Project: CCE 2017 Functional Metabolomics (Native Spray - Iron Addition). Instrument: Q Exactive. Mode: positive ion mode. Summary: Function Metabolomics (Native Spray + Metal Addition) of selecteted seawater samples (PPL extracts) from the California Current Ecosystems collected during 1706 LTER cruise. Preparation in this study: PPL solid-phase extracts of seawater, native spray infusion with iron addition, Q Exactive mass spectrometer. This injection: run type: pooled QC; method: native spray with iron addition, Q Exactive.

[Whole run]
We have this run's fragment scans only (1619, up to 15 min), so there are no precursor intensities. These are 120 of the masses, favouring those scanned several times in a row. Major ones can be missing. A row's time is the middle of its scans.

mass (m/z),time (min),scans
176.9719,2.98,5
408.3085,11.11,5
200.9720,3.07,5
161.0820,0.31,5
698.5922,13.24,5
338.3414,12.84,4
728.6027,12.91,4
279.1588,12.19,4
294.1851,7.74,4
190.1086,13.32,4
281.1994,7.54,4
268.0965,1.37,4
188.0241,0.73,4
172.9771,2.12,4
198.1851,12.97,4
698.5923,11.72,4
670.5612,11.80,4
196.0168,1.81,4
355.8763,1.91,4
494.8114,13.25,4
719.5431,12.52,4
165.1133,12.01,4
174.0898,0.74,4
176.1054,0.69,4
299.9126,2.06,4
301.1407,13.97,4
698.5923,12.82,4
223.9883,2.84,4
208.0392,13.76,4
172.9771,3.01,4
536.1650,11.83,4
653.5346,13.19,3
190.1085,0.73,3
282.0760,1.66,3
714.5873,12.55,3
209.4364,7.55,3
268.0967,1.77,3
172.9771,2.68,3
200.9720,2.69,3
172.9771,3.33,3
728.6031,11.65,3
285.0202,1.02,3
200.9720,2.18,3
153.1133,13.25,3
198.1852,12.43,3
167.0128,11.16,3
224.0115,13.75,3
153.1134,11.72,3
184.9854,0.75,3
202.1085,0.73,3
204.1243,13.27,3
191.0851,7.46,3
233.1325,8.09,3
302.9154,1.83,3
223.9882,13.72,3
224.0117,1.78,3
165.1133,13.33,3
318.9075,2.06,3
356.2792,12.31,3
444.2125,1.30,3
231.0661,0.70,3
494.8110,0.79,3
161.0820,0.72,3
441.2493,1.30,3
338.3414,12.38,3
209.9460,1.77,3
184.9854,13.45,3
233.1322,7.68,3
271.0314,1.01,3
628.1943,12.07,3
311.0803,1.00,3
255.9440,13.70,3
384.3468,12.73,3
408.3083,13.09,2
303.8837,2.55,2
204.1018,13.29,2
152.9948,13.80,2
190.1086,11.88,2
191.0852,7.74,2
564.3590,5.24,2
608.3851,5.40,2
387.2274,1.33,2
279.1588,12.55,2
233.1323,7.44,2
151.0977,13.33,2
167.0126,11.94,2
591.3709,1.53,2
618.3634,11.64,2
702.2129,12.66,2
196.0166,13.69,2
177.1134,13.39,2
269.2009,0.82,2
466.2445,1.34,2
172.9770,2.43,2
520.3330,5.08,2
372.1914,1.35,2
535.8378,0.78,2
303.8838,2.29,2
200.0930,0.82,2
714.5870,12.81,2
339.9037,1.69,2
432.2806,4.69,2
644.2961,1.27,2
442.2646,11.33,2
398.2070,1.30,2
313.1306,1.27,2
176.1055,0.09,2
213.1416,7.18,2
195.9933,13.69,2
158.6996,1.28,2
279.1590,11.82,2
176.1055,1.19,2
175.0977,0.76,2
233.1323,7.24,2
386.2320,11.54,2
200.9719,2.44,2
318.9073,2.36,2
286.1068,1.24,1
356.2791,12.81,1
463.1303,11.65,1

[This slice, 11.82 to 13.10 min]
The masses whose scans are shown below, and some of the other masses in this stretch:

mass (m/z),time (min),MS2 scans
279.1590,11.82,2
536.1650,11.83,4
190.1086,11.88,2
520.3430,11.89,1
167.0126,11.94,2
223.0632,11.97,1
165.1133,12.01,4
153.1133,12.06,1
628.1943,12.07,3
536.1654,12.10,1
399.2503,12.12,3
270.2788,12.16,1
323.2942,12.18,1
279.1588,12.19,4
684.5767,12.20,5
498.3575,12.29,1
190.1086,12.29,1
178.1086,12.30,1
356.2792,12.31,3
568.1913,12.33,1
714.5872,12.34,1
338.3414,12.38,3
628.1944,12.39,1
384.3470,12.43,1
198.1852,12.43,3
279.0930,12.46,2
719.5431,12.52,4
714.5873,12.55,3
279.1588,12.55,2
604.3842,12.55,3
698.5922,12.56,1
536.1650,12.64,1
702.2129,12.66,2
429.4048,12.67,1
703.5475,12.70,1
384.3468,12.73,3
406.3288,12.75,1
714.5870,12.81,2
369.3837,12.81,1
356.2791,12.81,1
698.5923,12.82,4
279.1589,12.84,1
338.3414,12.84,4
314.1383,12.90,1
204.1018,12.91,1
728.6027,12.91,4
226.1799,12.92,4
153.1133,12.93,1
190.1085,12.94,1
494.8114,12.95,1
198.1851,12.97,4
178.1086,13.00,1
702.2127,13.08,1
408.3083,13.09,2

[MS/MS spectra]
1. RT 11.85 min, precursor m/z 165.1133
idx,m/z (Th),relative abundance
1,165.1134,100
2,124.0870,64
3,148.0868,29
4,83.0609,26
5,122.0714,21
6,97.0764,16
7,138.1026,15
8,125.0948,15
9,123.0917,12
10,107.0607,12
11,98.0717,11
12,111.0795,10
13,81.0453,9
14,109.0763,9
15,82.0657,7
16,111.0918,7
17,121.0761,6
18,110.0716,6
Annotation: Ion formula C8H13N4+; adduct and structure open.

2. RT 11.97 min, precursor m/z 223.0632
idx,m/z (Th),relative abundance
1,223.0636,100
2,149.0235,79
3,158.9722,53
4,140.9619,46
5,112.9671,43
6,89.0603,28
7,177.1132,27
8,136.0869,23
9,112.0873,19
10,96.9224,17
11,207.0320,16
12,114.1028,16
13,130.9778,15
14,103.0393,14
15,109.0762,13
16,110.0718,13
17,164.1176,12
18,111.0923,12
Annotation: Unknown.

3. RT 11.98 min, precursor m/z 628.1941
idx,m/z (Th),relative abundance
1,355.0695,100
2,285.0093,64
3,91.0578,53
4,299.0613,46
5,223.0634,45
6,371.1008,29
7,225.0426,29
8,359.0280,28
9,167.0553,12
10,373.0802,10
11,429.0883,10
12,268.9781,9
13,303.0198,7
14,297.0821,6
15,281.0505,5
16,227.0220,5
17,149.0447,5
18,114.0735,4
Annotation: Reads as siloxane background ion.

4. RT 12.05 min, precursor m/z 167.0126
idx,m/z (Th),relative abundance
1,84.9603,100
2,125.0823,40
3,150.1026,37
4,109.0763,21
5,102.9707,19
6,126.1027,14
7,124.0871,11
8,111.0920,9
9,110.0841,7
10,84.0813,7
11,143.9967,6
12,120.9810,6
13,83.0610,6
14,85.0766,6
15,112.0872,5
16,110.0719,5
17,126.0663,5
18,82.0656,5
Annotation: Unassigned.

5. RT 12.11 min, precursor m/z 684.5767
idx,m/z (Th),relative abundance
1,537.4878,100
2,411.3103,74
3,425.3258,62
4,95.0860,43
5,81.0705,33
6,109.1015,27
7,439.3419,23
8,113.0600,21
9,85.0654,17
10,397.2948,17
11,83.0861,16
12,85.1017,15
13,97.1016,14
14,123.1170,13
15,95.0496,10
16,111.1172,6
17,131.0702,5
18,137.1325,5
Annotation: Ion formula probably C40H78NO7+.

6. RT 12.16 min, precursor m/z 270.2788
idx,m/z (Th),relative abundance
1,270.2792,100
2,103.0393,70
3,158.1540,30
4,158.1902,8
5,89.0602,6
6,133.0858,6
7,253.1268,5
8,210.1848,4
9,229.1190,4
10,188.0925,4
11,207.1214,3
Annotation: Ion formula C17H36NO+; adduct and structure open. A better scan would help confirm this.

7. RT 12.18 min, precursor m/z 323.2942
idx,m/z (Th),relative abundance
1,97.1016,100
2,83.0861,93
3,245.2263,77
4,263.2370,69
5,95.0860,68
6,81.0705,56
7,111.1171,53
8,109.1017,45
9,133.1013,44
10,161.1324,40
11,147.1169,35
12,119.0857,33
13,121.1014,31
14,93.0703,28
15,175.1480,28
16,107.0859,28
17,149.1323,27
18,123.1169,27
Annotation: Peaks explained: 97.1016 C7H13+, 83.0861 C6H11+. A weak lead: FA 18:2 ester of propanol, C21H38O2, [M+H]+.

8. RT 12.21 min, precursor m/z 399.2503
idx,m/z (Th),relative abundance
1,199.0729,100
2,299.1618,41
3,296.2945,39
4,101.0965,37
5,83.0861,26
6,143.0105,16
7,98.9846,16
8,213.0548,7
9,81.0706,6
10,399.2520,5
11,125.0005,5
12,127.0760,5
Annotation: Likely Tri(butoxyethyl)phosphate, CCCCOCCOP(=O)(OCCOCCCC)OCCOCCCC (C18H39O7P, [M+H]+). Likely class: Organic phosphoric acids and derivatives.
Possible structures for C18H39O7P [M+H]+ (probability): Tri(butoxyethyl)phosphate, CCCCOCCOP(=O)(OCCOCCCC)OCCOCCCC (77%); not listed (23%)

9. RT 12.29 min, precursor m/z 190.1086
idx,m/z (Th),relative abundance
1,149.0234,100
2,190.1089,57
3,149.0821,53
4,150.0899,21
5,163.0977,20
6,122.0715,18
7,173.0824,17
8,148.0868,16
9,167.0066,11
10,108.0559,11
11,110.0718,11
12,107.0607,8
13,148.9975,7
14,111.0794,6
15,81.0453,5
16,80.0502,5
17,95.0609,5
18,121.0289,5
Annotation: Precursor loses NH3 to 173.0824, HCN to 163.0977. Ion formula C9H12N5+; adduct and structure open.

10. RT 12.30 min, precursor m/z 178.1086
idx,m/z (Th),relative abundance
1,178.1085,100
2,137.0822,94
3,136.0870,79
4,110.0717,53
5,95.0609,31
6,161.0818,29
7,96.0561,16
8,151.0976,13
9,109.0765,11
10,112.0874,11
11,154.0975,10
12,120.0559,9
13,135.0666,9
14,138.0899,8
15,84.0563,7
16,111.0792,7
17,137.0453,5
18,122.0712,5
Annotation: Fragment formulas: 137.0822 C6H9N4+, 136.0870 C7H10N3+, 110.0717 C5H8N3+. Ion formula C8H12N5+; adduct and structure open.

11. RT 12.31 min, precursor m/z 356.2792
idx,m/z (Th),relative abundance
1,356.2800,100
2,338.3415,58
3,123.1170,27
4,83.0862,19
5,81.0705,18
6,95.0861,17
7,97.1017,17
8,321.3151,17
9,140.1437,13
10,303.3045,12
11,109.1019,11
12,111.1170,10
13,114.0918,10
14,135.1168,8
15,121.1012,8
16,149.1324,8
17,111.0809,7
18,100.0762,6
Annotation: Ion formula probably C20H38NO4+.

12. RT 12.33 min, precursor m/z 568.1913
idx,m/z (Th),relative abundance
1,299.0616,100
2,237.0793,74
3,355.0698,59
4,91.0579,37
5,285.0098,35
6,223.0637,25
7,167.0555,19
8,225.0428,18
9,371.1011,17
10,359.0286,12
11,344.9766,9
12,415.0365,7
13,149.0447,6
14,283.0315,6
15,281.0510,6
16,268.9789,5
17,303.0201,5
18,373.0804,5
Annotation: Reads as siloxane background ion.

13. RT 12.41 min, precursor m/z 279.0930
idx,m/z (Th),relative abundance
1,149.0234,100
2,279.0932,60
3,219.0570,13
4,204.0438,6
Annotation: Ion formula probably C18H16OP+. This spectrum alone may not be enough to confirm it. Much of the strong signal is not assigned to this ion.

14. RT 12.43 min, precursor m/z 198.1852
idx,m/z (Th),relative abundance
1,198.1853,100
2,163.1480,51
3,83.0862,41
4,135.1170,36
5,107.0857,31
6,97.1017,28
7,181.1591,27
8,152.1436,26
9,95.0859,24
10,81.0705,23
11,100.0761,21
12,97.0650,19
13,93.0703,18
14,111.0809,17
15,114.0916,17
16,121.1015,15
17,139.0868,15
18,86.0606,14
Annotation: Assigned product ions: 163.1480 C12H19+, 135.1170 C10H15+, 107.0857 C8H11+, 83.0862 C6H11+. Ion formula C12H24NO+; adduct and structure open.

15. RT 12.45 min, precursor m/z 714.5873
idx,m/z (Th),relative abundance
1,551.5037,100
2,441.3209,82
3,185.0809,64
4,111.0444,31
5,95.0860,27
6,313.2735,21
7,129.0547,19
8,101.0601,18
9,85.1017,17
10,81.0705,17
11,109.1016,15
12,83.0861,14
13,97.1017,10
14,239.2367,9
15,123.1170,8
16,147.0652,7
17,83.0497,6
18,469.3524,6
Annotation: Fragment formulas: 551.5037 C35H67O4+, 441.3209 C25H45O6+, 185.0809 C9H13O4+, 111.0444 C6H7O2+. Ion formula probably C41H80NO8+.

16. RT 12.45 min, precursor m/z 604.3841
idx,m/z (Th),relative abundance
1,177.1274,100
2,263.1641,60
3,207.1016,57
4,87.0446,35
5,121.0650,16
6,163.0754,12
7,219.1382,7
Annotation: Peaks explained: 263.1641 C16H23O3+, 177.1274 C12H17O+. Likely Cc1cc(CCC(=O)OCCOCCOCCOC(=O)CCc2cc(C)c(O)c(C(C)(C)C)c2)cc(C(C)(C)C)c1O (C34H50O8, [M+NH4]+). Likely class: Benzene and substituted derivatives.
Possible structures for C34H50O8 [M+NH4]+ (probability): Cc1cc(CCC(=O)OCCOCCOCCOC(=O)CCc2cc(C)c(O)c(C(C)(C)C)c2)cc(C(C)(C)C)c1O (85%); not listed (15%)

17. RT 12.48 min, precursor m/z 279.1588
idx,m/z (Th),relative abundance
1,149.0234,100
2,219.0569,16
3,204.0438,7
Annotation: Likely Dibutyl phthalate, CCCCOC(=O)c1ccccc1C(=O)OCCCC or a close isomer (C16H22O4, [M+H]+). Likely class: Benzene and substituted derivatives. A better scan would help confirm this.

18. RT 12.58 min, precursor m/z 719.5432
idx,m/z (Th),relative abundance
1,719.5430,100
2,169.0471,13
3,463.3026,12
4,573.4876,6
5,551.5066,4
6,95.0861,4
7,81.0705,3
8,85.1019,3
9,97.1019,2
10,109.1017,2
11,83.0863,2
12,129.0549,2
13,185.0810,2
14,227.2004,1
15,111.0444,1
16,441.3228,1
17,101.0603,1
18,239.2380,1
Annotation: Precursor loses C6H10O4 to 573.4876. Fragment formulas: 551.5066 C35H67O4+, 463.3026 C25H44NaO6+, 169.0471 C6H10NaO4+, 95.0861 C7H11+. Ion formula probably C41H76NaO8+.

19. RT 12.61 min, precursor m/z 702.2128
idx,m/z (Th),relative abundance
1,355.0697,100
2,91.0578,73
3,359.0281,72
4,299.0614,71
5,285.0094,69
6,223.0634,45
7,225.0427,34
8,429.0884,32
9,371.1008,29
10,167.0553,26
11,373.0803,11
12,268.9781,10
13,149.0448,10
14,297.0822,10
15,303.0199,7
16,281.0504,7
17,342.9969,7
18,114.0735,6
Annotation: Reads as siloxane background ion.

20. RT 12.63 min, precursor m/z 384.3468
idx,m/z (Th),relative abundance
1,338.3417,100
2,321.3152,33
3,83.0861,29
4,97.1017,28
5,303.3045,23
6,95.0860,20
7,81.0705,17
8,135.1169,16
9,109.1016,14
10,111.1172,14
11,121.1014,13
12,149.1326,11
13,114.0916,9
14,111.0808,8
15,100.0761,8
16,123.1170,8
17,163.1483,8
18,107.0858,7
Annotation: C23H46NO3+; most likely C23H45NO3 as [M+H]+. No structure assigned.
Possible structures for C23H45NO3 [M+H]+ (probability): 23-amino-23-oxotricosanoic acid, NC(=O)CCCCCCCCCCCCCCCCCCCCCC(=O)O (14%); not listed (86%)

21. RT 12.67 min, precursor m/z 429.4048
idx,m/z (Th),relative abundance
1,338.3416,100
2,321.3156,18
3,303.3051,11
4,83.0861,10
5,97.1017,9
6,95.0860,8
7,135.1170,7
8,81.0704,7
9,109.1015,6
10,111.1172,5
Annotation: Precursor loses C3H9NO2 to 338.3416. Ion formula probably C25H53N2O3+.

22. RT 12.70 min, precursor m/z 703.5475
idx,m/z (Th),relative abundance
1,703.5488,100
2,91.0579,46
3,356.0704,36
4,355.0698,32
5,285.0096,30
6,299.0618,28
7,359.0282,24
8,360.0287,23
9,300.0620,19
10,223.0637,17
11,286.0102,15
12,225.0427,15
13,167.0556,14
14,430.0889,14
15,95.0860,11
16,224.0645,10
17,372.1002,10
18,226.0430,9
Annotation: Ion formula probably C41H76NaO7+. This ion alone may not settle the call.

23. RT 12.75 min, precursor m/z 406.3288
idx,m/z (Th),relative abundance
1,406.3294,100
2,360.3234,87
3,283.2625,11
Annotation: Comes out with scan 20, and together they fit one molecule, C23H45NO3, as [M+H]+ there and [M+Na]+ here. So this ion is probably C23H45NNaO3+.

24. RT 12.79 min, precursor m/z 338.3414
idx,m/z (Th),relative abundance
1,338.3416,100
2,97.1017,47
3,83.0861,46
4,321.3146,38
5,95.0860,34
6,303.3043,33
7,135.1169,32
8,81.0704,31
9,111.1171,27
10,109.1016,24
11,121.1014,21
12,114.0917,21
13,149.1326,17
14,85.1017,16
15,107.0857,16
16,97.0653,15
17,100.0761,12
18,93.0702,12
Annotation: Ion formula C22H44NO+; adduct and structure open. Likely class: Fatty Acyls.

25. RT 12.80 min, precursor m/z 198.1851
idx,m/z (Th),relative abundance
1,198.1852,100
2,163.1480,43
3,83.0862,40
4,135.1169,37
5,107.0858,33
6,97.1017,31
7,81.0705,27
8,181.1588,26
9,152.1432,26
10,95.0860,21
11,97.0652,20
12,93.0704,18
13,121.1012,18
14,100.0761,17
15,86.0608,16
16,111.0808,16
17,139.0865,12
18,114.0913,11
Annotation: Ion formula C12H24NO+; adduct and structure open.

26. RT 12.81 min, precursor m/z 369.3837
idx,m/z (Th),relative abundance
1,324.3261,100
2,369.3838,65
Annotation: Precursor loses C2H7N to 324.3261. Likely Stearamidopropyl dimethylamine, CCCCCCCCCCCCCCCCCC(=O)NCCCN(C)C or a close isomer (C23H48N2O, [M+H]+). Likely class: Fatty Acyls.

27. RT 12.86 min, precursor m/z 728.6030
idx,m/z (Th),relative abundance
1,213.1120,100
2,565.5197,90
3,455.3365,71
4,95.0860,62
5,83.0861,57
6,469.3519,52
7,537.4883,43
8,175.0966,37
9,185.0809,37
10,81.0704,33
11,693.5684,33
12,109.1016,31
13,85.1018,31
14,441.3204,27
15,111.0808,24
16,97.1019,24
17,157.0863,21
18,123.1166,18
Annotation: Precursor loses H2O + NH3 to 693.5684. Fragments: 565.5197 C36H69O4+, 469.3519 C27H49O6+, 455.3365 C26H47O6+, 213.1120 C11H17O4+, 95.0860 C7H11+, 83.0861 C6H11+. Ion formula probably C42H82NO8+.

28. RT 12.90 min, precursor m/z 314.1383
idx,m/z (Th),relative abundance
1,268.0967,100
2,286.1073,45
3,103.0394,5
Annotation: Precursor loses C2H4 to 286.1073, C2H6O to 268.0967. Likely Coumarin 314, CCOC(=O)c1cc2cc3c4c(c2oc1=O)CCCN4CCC3 (C18H19NO4, [M+H]+). Likely class: Coumarins and derivatives.
Possible structures for C18H19NO4 [M+H]+ (probability): Coumarin 314, CCOC(=O)c1cc2cc3c4c(c2oc1=O)CCCN4CCC3 (89%); not listed (11%)

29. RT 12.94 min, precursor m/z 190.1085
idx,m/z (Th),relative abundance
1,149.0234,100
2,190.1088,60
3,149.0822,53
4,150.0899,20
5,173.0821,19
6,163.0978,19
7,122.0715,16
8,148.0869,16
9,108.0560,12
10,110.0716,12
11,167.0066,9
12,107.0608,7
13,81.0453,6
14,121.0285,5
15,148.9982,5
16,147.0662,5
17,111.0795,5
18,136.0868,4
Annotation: Precursor loses NH3 to 173.0821, HCN to 163.0978. Ion formula C9H12N5+; adduct and structure open.

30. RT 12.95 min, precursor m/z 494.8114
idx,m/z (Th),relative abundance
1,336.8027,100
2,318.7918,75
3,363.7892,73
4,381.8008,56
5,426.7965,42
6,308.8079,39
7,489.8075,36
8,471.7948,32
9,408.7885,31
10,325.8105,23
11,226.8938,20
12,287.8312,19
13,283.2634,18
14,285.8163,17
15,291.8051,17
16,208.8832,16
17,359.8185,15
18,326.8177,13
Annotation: Reads as inorganic or metal-containing ion.

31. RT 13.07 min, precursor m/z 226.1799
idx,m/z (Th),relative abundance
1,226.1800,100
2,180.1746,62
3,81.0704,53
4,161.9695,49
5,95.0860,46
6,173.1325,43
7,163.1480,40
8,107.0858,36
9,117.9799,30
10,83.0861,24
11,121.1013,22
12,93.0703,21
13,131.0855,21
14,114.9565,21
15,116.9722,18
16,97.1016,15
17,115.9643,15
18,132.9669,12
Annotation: Fragment formulas: 180.1746 C12H22N+, 173.1325 C13H17+, 95.0860 C7H11+, 81.0704 C6H9+. Ion formula C13H24NO2+; adduct and structure open.
Possible structures (probability): 13-amino-13-oxotridecanoic acid, NC(=O)CCCCCCCCCCCC(=O)O as [M+H-H2O]+ (in silico) (9%); azacyclotetradecane-2,14-dione, O=C1CCCCCCCCCCCC(=O)N1 as [M+H]+ (5%); not listed (86%)

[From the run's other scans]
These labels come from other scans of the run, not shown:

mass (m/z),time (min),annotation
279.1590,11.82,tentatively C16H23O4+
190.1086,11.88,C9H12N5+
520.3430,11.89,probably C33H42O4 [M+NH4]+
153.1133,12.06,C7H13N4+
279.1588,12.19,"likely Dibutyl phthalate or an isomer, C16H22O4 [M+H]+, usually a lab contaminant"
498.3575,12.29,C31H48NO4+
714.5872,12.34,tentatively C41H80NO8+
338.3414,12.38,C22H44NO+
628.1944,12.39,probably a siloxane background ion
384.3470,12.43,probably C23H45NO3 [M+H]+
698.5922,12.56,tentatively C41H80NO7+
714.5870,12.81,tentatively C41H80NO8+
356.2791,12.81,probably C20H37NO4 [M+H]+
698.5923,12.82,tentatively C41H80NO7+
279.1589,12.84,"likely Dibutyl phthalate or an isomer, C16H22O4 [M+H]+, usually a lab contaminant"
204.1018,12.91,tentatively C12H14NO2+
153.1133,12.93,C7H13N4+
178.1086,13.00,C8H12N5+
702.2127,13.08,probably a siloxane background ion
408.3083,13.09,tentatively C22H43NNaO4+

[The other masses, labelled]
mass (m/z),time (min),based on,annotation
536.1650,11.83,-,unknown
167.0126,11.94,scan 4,unknown
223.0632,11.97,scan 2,unknown
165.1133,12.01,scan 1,C8H13N4+
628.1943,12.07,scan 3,probably a siloxane background ion
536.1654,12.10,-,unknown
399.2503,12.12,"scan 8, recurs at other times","likely Tri(butoxyethyl)phosphate, C18H39O7P [M+H]+, usually a lab contaminant (perhaps background, or a peak's tail)"
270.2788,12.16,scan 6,probably C17H36NO+
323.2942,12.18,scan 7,"tentatively FA 18:2 ester of propanol, C21H38O2 [M+H]+"
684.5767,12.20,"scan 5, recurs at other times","tentatively C40H78NO7+ (perhaps background, or a peak's tail)"
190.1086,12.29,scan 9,C9H12N5+
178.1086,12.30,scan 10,C8H12N5+
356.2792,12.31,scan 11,tentatively C20H38NO4+
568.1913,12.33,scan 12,probably a siloxane background ion
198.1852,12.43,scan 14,C12H24NO+
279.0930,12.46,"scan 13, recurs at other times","tentatively C18H16OP+ (the spectrum may be mixed) (perhaps background, or a peak's tail)"
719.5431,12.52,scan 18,tentatively C41H76NaO8+
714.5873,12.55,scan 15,tentatively C41H80NO8+
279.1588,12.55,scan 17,"likely Dibutyl phthalate or an isomer, C16H22O4 [M+H]+, usually a lab contaminant"
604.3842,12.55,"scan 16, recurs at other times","likely Cc1cc(CCC(=O)OCCOCCOCCOC(=O)CCc2cc(C)c(O)c(C(C)(C)C)c2)cc(C(C)(C)C)c1O, C34H50O8 [M+NH4]+, usually a lab contaminant (perhaps background, or a peak's tail)"
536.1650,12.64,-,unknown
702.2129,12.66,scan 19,probably a siloxane background ion
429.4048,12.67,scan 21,tentatively C25H53N2O3+
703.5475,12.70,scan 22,tentatively C41H76NaO7+
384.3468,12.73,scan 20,probably C23H45NO3 [M+H]+
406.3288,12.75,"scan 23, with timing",probably [M+Na]+ of the molecule that gives 384.3468 (C23H45NO3)
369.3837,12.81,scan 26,"likely Stearamidopropyl dimethylamine or an isomer, C23H48N2O [M+H]+, usually a lab contaminant"
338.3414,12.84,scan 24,C22H44NO+
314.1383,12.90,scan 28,"likely Coumarin 314, C18H19NO4 [M+H]+, usually a lab contaminant"
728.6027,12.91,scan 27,tentatively C42H82NO8+
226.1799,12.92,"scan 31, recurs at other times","C13H24NO2+ (perhaps background, or a peak's tail)"
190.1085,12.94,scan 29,C9H12N5+
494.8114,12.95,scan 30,probably an inorganic or metal-containing ion
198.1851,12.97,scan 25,C12H24NO+

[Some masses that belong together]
- At 12.73 min, 2 masses probably come from one molecule, C23H45NO3: 384.3468 [M+H]+ and 406.3288 [M+Na]+.